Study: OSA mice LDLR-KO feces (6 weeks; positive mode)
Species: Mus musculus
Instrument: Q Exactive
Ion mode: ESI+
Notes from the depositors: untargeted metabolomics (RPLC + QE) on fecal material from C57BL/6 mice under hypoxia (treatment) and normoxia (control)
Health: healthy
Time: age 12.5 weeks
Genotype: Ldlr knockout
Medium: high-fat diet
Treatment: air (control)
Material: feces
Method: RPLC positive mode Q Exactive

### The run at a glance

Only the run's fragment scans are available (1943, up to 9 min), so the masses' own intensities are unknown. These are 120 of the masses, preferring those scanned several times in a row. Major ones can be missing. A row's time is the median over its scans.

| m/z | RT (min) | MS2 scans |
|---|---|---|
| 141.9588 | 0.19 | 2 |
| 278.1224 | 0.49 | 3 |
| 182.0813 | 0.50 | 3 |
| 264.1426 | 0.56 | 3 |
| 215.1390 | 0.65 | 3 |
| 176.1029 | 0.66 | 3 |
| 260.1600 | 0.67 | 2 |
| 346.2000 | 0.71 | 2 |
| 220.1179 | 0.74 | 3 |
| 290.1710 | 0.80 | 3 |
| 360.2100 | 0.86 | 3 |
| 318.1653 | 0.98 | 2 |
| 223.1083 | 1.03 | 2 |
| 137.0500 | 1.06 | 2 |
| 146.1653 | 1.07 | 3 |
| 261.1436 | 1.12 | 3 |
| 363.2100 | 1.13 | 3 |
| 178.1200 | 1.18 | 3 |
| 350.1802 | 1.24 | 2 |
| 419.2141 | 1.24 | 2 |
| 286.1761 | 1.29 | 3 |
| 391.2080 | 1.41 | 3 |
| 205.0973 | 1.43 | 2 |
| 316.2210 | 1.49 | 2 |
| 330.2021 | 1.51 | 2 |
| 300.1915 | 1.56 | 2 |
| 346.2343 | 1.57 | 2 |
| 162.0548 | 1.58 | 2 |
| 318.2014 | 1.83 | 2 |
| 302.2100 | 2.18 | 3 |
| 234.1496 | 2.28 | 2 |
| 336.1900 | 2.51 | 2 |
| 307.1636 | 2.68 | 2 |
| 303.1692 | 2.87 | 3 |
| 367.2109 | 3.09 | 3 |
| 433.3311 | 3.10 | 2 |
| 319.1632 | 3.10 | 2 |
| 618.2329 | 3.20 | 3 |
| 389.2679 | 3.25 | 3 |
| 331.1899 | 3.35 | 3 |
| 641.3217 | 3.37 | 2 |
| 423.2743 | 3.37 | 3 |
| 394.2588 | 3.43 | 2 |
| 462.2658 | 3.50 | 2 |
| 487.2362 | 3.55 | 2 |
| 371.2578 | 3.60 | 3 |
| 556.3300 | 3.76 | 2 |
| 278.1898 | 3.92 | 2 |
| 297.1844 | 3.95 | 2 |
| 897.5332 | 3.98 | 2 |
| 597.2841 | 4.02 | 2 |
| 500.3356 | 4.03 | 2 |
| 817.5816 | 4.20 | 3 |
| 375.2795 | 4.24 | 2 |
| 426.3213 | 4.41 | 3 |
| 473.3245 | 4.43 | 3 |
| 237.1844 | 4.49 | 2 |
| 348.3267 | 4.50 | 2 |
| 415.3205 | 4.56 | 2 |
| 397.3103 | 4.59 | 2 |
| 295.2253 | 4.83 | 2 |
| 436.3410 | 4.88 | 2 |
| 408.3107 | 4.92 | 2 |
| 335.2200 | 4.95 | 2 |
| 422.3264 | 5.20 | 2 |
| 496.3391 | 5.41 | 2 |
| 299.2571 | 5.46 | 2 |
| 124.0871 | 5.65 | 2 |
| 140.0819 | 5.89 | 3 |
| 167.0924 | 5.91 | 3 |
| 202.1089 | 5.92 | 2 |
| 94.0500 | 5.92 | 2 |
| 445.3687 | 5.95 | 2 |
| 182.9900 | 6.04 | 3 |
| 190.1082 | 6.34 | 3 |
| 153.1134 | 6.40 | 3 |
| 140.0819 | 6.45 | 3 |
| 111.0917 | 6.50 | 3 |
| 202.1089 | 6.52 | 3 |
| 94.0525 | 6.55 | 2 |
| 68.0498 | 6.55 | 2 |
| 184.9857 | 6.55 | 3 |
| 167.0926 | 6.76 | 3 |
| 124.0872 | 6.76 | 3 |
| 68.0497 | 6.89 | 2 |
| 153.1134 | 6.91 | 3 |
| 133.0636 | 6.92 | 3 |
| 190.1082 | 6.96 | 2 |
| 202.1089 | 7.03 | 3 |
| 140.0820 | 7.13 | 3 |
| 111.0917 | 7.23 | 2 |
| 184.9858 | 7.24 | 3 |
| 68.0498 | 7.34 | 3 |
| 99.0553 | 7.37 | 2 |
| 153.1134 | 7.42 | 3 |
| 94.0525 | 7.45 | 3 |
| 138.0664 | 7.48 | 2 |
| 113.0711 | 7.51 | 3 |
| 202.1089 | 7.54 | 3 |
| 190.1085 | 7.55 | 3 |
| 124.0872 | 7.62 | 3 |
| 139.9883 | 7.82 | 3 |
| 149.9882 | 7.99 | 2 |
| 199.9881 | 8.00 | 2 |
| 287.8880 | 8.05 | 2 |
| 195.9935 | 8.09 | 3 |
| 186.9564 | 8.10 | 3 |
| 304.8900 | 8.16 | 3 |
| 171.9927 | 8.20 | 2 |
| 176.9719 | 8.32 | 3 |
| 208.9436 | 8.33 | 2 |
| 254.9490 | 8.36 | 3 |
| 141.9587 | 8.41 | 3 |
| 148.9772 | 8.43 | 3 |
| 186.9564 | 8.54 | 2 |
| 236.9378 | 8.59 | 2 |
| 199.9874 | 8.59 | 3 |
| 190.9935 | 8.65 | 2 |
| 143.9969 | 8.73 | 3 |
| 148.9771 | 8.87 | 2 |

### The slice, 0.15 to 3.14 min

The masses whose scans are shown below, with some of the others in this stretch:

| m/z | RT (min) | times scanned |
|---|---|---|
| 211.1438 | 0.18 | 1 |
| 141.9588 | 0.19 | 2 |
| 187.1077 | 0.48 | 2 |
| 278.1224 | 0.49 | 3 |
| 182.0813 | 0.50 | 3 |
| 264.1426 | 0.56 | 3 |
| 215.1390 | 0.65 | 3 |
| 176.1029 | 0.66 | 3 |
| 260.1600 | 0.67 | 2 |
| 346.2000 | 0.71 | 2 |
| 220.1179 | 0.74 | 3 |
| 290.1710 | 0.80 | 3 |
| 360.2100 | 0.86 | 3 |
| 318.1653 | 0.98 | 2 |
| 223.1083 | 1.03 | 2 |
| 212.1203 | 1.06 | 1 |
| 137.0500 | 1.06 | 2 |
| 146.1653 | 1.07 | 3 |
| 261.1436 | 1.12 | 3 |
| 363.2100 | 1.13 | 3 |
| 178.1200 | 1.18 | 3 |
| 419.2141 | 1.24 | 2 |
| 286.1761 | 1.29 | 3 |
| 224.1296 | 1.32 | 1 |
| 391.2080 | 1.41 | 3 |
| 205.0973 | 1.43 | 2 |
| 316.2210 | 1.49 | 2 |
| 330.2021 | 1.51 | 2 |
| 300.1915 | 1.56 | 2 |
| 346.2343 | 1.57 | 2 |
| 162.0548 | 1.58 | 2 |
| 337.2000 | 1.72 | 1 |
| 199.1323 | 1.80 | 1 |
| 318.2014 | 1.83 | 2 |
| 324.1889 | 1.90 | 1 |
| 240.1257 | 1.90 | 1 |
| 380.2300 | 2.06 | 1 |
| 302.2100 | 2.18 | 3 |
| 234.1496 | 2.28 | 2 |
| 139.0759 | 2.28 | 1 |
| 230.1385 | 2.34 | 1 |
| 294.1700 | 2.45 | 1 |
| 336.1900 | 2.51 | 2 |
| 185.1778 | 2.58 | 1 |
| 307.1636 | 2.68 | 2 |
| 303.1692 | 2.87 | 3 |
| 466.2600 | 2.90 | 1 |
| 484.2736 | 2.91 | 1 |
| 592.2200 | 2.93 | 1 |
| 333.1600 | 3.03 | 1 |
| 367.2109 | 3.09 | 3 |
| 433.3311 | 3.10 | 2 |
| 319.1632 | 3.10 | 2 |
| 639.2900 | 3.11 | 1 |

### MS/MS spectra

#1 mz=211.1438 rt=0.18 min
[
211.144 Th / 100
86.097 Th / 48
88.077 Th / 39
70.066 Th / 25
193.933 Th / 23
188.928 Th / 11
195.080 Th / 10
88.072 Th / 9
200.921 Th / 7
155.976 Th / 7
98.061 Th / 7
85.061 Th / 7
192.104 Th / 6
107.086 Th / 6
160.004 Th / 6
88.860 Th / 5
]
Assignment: The ion is C11H19N2O2+.
Assigned peaks: 70.066 C4H8N+; 86.097 C5H12N+; 88.077 C4H10NO+; 98.061 C5H8NO+; 107.086 C8H11+; 211.144 C11H19N2O2+ precursor

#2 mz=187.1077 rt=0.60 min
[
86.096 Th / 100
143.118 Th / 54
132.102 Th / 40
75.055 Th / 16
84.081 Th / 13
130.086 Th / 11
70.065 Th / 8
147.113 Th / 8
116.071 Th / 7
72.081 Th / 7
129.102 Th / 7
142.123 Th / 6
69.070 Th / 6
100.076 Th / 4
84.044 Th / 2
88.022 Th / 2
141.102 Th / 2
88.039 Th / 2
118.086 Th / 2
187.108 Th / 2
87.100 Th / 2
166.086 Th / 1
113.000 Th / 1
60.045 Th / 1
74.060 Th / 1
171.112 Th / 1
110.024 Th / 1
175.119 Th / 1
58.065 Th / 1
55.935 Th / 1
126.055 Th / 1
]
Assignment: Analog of Gly-Ile (CCC(C)C(NC(=O)CN)C(=O)O); mass difference -2.0157, -H2. So [M+H]+ of C8H14N2O3. The link is tentative.
Assigned peaks: 60.045 C2H6NO+; 69.070 C5H9+; 70.065 C4H8N+; 72.081 C4H10N+; 74.060 C3H8NO+; 75.055 C2H7N2O+; 84.044 C4H6NO+; 84.081 C5H10N+; 86.096 C5H12N+; 88.039 C3H6NO2+ (C5H9NO lost); 116.071 C5H10NO2+ (C3H5NO lost); 118.086 C5H12NO2+ (C3H3NO lost); 126.055 C6H8NO2+ (C2H7NO lost); 129.102 C6H13N2O+ (C2H2O2 lost); 130.086 C6H12NO2+ (C2H3NO lost); 132.102 C6H14NO2+ (C2HNO lost); 141.102 C7H13N2O+ (CH2O2 lost); 143.118 C7H15N2O+ (CO2 lost); 187.108 C8H15N2O3+ precursor

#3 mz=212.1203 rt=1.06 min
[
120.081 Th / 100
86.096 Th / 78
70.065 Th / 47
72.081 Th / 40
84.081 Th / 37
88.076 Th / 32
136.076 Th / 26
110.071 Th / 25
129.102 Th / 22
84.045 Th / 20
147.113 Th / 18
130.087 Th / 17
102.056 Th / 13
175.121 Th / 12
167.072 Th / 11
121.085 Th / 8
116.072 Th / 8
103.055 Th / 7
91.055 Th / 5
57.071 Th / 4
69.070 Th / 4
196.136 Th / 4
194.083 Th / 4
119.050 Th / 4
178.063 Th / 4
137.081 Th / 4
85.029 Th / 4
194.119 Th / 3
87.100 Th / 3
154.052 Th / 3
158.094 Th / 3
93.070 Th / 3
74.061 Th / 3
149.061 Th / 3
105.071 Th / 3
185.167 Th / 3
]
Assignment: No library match. Formula: undetermined. Low-mass fragments fit 120.081 C8H10N+, 103.055 C8H7+, 86.096 C5H12N+, 84.081 C5H10N+, 72.081 C4H10N+, 70.065 C4H8N+. Often a marker: 120.081 (phenylalanine immonium), 86.096 (leucine or isoleucine immonium), 84.081 (lysine or pipecolate immonium); isomers are possible.

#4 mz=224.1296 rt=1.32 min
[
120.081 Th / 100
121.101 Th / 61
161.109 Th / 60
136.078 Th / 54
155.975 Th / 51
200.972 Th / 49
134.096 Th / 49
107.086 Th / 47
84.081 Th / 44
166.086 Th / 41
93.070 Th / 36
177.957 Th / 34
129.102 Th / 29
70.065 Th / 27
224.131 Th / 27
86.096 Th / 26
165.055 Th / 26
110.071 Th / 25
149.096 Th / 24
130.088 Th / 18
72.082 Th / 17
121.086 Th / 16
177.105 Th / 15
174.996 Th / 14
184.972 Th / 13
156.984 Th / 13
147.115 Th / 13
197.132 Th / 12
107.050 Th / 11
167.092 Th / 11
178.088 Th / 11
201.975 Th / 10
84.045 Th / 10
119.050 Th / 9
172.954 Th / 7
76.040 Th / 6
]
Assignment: The ion is C12H18NO3+. Likely class: Carboxylic acids and derivatives.
Assigned peaks: 70.065 C4H8N+; 72.082 C4H10N+; 76.040 C2H6NO2+; 84.045 C4H6NO+; 84.081 C5H10N+; 86.096 C5H12N+; 93.070 C7H9+; 107.050 C7H7O+; 107.086 C8H11+; 119.050 C8H7O+; 120.081 C8H10N+; 121.101 C9H13+; 134.096 C9H12N+ (C3H6O3 lost); 149.096 C10H13O+ (C2H5NO2 lost); 165.055 C9H9O3+ (C3H9N lost); 166.086 C9H12NO2+ (C3H6O lost)

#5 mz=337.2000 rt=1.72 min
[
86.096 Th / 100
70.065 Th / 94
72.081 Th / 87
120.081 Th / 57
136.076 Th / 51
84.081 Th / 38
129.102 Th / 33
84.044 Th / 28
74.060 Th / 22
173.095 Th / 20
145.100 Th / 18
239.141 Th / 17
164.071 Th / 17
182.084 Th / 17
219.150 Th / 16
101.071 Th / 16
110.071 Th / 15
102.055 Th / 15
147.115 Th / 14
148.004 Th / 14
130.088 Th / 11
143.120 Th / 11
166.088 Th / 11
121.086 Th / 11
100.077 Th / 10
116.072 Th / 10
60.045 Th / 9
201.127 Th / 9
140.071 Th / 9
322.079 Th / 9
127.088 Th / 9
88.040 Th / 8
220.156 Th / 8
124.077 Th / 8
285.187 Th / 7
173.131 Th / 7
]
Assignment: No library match. Formula: undetermined. Low-mass fragments fit 120.081 C8H10N+, 102.055 C4H8NO2+, 101.071 C4H9N2O+, 100.077 C5H10NO+, 88.040 C3H6NO2+, 86.096 C5H12N+, 84.081 C5H10N+, 84.044 C4H6NO+, 74.060 C3H8NO+, 72.081 C4H10N+, 70.065 C4H8N+, 60.045 C2H6NO+. Often a marker: 120.081 (phenylalanine immonium), 86.096 (leucine or isoleucine immonium), 84.081 (lysine or pipecolate immonium); isomers are possible.

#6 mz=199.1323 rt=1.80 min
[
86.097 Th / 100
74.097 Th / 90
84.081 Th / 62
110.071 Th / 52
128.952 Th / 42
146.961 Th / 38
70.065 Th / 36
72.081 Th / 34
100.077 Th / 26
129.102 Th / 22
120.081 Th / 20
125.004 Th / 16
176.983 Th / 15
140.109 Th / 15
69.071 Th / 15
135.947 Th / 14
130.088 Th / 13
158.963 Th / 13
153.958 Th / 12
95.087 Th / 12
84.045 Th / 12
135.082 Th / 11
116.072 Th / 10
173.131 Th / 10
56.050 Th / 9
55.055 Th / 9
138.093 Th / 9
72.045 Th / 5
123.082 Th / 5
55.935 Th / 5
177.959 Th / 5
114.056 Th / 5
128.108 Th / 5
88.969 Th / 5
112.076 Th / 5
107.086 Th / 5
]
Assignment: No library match. Formula: undetermined. Low-mass fragments fit 120.081 C8H10N+, 95.087 C7H11+, 74.097 C4H12N+, 69.071 C5H9+, 55.055 C4H7+. Often a marker: 120.081 (phenylalanine immonium); isomers are possible.

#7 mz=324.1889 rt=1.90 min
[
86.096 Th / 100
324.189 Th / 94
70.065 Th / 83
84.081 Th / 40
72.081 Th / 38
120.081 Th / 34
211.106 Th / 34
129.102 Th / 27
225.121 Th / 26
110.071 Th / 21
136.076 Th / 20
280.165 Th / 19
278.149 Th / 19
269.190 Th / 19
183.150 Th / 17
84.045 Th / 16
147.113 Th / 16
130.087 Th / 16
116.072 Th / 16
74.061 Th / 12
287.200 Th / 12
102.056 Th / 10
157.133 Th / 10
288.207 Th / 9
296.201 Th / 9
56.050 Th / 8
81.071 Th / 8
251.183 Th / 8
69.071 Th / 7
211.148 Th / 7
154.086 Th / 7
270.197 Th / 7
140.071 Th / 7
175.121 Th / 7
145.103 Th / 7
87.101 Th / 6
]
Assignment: Ion C14H27N3NaO4+, likely [M+Na]+ of C14H27N3O4; structure open.
Assigned peaks: 56.050 C3H6N+; 69.071 C5H9+; 70.065 C4H8N+; 72.081 C4H10N+; 74.061 C3H8NO+; 81.071 C6H9+; 84.045 C4H6NO+; 84.081 C5H10N+; 86.096 C5H12N+; 110.071 C5H8N3+; 120.081 C8H10N+; 129.102 C6H13N2O+; 130.087 C6H12NO2+; 136.076 C8H10NO+; 140.071 C7H10NO2+; 147.113 C6H15N2O2+; 154.086 C8H12NO2+; 157.133 C8H17N2O+; 175.121 C9H16N2Na+; 183.150 C10H19N2O+; 211.106 C8H16N2NaO3+; 225.121 C9H18N2NaO3+ (C5H9NO lost); 324.189 C14H27N3NaO4+ precursor

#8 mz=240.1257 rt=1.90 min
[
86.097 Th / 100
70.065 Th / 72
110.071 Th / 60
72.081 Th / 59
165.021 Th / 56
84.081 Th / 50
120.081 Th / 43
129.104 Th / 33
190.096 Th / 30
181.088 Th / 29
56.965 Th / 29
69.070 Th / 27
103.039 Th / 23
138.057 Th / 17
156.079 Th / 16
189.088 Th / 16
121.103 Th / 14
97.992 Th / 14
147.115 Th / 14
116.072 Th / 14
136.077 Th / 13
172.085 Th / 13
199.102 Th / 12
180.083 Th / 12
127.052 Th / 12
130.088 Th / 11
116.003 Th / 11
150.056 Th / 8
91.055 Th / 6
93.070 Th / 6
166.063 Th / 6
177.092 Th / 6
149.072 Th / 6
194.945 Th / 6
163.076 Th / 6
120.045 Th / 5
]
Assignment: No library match. Formula candidates: C12H19ClN3+, score 0.13. Low-mass fragments fit 120.081 C8H10N+, 93.070 C7H9+, 91.055 C7H7+, 86.097 C5H12N+, 84.081 C5H10N+, 72.081 C4H10N+, 70.065 C4H8N+, 69.070 C5H9+. Often a marker: 120.081 (phenylalanine immonium), 86.097 (leucine or isoleucine immonium), 84.081 (lysine or pipecolate immonium); isomers are possible.

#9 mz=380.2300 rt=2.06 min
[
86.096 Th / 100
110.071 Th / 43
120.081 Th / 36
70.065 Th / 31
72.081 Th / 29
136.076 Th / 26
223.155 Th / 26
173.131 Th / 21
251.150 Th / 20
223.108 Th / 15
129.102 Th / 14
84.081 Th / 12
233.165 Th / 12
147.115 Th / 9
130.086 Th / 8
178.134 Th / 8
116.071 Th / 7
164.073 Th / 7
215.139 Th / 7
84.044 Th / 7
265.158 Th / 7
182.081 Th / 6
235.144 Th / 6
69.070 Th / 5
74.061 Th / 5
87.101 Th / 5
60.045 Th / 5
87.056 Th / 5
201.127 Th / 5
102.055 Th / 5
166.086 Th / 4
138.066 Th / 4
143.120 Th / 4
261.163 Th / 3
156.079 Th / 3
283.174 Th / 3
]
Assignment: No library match. Formula: undetermined. Low-mass fragments fit 120.081 C8H10N+, 116.071 C5H10NO2+, 86.096 C5H12N+, 84.081 C5H10N+, 84.044 C4H6NO+, 74.061 C3H8NO+, 72.081 C4H10N+, 70.065 C4H8N+, 69.070 C5H9+. Often a marker: 120.081 (phenylalanine immonium), 86.096 (leucine or isoleucine immonium), 70.065 (proline immonium); isomers are possible.

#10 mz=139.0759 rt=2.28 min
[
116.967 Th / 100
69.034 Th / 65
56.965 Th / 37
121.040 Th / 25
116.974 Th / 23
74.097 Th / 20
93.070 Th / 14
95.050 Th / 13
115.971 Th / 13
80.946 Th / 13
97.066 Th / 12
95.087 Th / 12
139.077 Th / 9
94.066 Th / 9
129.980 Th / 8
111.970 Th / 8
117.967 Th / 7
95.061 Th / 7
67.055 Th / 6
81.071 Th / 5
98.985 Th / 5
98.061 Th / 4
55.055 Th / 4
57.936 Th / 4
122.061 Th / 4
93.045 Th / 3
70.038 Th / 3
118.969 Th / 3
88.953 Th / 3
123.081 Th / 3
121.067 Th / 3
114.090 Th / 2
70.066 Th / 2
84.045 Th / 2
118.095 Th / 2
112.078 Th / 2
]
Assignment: Ion formula probably C8H11O2+. Much of the strong signal is not assigned to this ion.

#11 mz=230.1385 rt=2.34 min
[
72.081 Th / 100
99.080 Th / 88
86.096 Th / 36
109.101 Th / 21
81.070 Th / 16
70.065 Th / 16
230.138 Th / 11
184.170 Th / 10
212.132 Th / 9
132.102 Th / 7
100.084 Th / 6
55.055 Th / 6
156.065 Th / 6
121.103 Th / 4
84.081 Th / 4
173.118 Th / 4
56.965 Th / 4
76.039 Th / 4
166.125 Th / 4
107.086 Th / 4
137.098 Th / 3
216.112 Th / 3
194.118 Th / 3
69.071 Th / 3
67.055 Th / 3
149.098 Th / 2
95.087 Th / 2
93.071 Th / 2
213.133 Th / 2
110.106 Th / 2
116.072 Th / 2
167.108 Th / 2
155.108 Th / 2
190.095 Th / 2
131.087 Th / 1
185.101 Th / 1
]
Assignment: Ion C11H20NO4+, likely [M+H]+ of C11H19NO4; structure open. Likely class: Carboxylic acids and derivatives.
Assigned peaks: 55.055 C4H7+; 70.065 C4H8N+; 72.081 C4H10N+; 81.070 C6H9+; 84.081 C5H10N+; 86.096 C5H12N+; 99.080 C6H11O+; 109.101 C8H13+; 132.102 C6H14NO2+ (C5H6O2 lost); 156.065 C7H10NO3+ (C4H10O lost); 173.118 C9H17O3+ (C2H3NO lost); 230.138 C11H20NO4+ precursor

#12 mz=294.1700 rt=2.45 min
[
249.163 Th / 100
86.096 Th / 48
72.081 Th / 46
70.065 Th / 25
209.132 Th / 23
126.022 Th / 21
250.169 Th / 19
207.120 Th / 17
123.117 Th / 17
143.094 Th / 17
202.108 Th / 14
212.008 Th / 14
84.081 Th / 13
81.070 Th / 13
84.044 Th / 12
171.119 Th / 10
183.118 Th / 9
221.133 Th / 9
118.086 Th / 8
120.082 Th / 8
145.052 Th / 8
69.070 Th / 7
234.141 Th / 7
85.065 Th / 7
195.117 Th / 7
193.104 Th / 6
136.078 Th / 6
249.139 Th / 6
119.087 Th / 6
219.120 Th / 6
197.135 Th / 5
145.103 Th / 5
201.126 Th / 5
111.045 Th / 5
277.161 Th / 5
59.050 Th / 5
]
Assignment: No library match. Formula: undetermined. Low-mass fragments fit 123.117 C9H15+, 118.086 C5H12NO2+, 86.096 C5H12N+, 84.081 C5H10N+, 84.044 C4H6NO+, 81.070 C6H9+, 72.081 C4H10N+, 70.065 C4H8N+, 69.070 C5H9+, 59.050 C3H7O+. Often a marker: 86.096 (leucine or isoleucine immonium), 70.065 (proline immonium); isomers are possible.

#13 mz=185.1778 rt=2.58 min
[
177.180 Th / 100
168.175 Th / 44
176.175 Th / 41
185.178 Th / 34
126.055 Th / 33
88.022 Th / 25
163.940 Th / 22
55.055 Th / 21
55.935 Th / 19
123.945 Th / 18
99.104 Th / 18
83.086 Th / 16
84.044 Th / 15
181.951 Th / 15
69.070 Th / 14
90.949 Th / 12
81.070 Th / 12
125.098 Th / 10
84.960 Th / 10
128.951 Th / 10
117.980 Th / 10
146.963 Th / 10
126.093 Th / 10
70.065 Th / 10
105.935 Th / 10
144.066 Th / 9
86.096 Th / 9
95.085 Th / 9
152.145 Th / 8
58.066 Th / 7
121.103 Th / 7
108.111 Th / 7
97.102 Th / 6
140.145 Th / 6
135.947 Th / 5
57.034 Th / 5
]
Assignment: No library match. Formula: undetermined. Low-mass fragments fit 168.175 C11H22N+, 86.096 C5H12N+, 70.065 C4H8N+, 58.066 C3H8N+.

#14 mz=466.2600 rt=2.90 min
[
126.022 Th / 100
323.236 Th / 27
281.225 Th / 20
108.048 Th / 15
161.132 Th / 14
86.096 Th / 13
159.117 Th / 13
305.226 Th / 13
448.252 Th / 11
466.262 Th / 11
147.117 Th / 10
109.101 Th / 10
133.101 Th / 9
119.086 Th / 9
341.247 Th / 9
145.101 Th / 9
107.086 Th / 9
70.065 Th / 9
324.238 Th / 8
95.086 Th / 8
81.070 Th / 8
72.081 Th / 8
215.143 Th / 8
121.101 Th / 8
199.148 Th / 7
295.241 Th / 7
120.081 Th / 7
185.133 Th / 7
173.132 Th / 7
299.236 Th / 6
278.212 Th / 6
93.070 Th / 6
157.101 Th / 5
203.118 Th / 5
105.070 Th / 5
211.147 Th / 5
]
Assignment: The ion is C25H40NO5S+. Likely class: Steroids and steroid derivatives.
Assigned peaks: 70.065 C4H8N+; 72.081 C4H10N+; 81.070 C6H9+; 86.096 C5H12N+; 93.070 C7H9+; 95.086 C7H11+; 105.070 C8H9+; 107.086 C8H11+; 108.048 C3H10NOS+; 109.101 C8H13+; 119.086 C9H11+; 120.081 C8H10N+; 121.101 C9H13+; 126.022 C2H8NO3S+; 133.101 C10H13+; 145.101 C11H13+; 147.117 C11H15+; 157.101 C12H13+; 159.117 C12H15+; 161.132 C12H17+; 173.132 C13H17+; 185.133 C14H17+; 199.148 C15H19+; 211.147 C16H19+; 215.143 C15H19O+; 278.212 C17H28NO2+; 281.225 C21H29+; 295.241 C22H31+; 299.236 C21H31O+; 305.226 C23H29+; 323.236 C23H31O+; 341.247 C23H33O2+; 448.252 C25H38NO4S+ (H2O lost); 466.262 C25H40NO5S+ precursor

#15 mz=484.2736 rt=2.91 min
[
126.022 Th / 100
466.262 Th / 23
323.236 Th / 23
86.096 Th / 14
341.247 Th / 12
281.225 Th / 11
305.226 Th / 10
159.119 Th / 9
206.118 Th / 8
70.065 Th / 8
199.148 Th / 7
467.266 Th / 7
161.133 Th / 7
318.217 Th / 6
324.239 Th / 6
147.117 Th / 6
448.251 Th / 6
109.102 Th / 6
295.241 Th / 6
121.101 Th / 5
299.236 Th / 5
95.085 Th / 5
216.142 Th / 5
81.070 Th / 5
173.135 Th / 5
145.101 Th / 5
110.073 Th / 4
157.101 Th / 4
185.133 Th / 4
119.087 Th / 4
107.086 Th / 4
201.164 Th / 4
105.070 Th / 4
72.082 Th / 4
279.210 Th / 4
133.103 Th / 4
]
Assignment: Level 3: related to the [M+H-H2O]+ ion of taurohyocholic acid, CC(CCC(=O)NCCS(=O)(=O)O)C1CCC2C3C(O)C(O)C4CC(O)CCC4(C)C3CCC12C, with -CH2 (-14.0157 Da). Ion formula C25H42NO6S+. The link is tentative.
Assigned peaks: 81.070 C6H9+; 95.085 C7H11+; 105.070 C8H9+; 107.086 C8H11+; 121.101 C9H13+; 126.022 C2H8NO3S+; 145.101 C11H13+; 147.117 C11H15+; 161.133 C12H17+; 173.135 C10H21S+; 185.133 C14H17+; 199.148 C15H19+; 305.226 C23H29+; 323.236 C23H31O+; 341.247 C23H33O2+; 448.251 C25H38NO4S+ (2 H2O lost); 466.262 C25H40NO5S+ (H2O lost)

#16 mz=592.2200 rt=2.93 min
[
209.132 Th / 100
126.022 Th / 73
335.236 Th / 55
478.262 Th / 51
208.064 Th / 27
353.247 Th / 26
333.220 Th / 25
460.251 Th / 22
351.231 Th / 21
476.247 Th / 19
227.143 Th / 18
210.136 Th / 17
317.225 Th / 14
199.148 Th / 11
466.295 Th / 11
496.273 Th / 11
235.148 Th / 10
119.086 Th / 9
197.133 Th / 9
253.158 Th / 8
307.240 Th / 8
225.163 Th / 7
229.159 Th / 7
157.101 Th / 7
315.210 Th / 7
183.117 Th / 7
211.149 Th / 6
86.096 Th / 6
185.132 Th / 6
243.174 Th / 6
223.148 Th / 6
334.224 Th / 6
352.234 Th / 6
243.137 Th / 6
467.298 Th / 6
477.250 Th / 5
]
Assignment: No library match. Formula: undetermined. Low-mass fragments fit 157.101 C12H13+, 119.086 C9H11+, 86.096 C5H12N+.

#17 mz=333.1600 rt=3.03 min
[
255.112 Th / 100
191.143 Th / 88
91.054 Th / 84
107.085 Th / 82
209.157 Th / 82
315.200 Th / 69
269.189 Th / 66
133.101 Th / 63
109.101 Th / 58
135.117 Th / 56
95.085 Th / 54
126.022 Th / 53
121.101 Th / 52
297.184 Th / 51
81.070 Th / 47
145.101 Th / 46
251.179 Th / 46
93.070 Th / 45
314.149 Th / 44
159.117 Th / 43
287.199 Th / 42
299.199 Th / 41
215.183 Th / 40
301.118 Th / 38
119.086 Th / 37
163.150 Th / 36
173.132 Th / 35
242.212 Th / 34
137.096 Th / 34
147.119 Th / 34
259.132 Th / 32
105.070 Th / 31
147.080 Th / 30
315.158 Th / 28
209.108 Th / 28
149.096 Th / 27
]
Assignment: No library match. Formula candidates: C21H21N2O2+, score 0.27. Precursor loses HCl to 297.184, C6H6 to 255.112. Low-mass fragments fit 173.132 C13H17+, 159.117 C12H15+, 145.101 C11H13+, 137.096 C9H13O+, 135.117 C10H15+, 133.101 C10H13+, 121.101 C9H13+, 119.086 C9H11+, 109.101 C8H13+, 107.085 C8H11+, 105.070 C8H9+, 95.085 C7H11+, 93.070 C7H9+, 91.054 C7H7+, 81.070 C6H9+. Often a marker: 91.054 (benzyl or tropylium); isomers are possible.

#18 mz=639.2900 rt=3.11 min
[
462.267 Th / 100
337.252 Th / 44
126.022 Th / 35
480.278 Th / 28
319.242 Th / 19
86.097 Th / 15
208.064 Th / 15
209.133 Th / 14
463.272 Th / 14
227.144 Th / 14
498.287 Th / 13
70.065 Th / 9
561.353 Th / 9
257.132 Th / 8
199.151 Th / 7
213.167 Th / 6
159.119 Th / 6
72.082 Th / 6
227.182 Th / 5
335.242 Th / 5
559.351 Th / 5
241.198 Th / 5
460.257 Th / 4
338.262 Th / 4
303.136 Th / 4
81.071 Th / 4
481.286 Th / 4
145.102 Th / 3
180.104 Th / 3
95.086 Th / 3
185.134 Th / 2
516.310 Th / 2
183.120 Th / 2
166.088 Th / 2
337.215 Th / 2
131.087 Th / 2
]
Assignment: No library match. Formula: undetermined. Low-mass fragments fit 86.097 C5H12N+, 72.082 C4H10N+, 70.065 C4H8N+.

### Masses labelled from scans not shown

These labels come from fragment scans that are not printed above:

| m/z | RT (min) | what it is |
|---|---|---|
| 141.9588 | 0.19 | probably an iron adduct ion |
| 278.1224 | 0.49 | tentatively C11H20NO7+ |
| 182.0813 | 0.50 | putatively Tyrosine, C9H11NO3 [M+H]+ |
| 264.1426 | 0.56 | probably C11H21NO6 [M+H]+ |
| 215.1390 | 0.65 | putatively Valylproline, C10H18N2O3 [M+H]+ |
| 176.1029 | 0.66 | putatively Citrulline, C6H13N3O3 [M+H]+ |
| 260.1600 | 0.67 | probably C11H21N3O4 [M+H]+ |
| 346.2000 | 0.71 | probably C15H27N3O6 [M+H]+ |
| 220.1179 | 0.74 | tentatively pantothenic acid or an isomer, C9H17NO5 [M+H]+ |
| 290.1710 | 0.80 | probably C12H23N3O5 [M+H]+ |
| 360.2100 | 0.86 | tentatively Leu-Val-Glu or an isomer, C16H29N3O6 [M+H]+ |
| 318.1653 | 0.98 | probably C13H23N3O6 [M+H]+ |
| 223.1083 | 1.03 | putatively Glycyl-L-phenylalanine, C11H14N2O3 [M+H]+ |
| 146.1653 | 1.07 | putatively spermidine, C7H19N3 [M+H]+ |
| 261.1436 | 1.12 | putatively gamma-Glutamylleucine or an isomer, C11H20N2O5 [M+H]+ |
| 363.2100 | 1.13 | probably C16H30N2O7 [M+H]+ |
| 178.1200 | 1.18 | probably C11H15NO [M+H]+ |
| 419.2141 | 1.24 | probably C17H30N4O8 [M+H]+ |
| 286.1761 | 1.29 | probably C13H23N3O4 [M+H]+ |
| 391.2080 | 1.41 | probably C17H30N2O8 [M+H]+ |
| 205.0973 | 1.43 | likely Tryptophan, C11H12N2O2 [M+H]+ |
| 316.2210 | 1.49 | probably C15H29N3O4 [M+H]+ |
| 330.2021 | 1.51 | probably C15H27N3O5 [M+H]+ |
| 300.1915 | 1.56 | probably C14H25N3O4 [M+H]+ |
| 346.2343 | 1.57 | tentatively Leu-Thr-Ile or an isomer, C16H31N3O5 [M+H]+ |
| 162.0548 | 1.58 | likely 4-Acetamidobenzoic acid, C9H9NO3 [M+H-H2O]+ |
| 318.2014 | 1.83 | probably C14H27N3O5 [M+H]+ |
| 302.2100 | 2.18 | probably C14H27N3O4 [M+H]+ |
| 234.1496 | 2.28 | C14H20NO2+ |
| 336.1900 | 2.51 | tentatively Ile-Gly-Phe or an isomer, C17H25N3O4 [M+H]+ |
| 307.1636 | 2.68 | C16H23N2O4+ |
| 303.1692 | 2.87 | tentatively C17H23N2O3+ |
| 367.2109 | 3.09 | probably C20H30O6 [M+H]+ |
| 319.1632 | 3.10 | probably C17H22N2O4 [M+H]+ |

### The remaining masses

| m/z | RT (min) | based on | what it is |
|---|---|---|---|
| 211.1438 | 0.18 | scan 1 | C11H19N2O2+ |
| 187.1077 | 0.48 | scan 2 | probably C8H14N2O3 [M+H]+ |
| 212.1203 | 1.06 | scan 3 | unassigned |
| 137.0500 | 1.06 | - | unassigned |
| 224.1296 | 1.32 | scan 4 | C12H18NO3+ |
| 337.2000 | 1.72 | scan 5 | unassigned |
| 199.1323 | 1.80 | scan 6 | unassigned |
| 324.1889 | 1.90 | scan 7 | probably C14H27N3O4 [M+Na]+ |
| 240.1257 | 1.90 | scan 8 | unassigned |
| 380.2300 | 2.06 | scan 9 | unassigned |
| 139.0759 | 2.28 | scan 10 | tentatively C8H11O2+ (the spectrum may be mixed) |
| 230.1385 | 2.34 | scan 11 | probably C11H19NO4 [M+H]+ |
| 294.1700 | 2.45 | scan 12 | unassigned |
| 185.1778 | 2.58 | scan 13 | unassigned |
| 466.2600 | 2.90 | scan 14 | C25H40NO5S+ |
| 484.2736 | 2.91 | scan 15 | C25H42NO6S+ |
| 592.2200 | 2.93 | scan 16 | unassigned |
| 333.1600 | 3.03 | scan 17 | unassigned |
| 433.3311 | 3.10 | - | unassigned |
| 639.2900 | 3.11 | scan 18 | unassigned |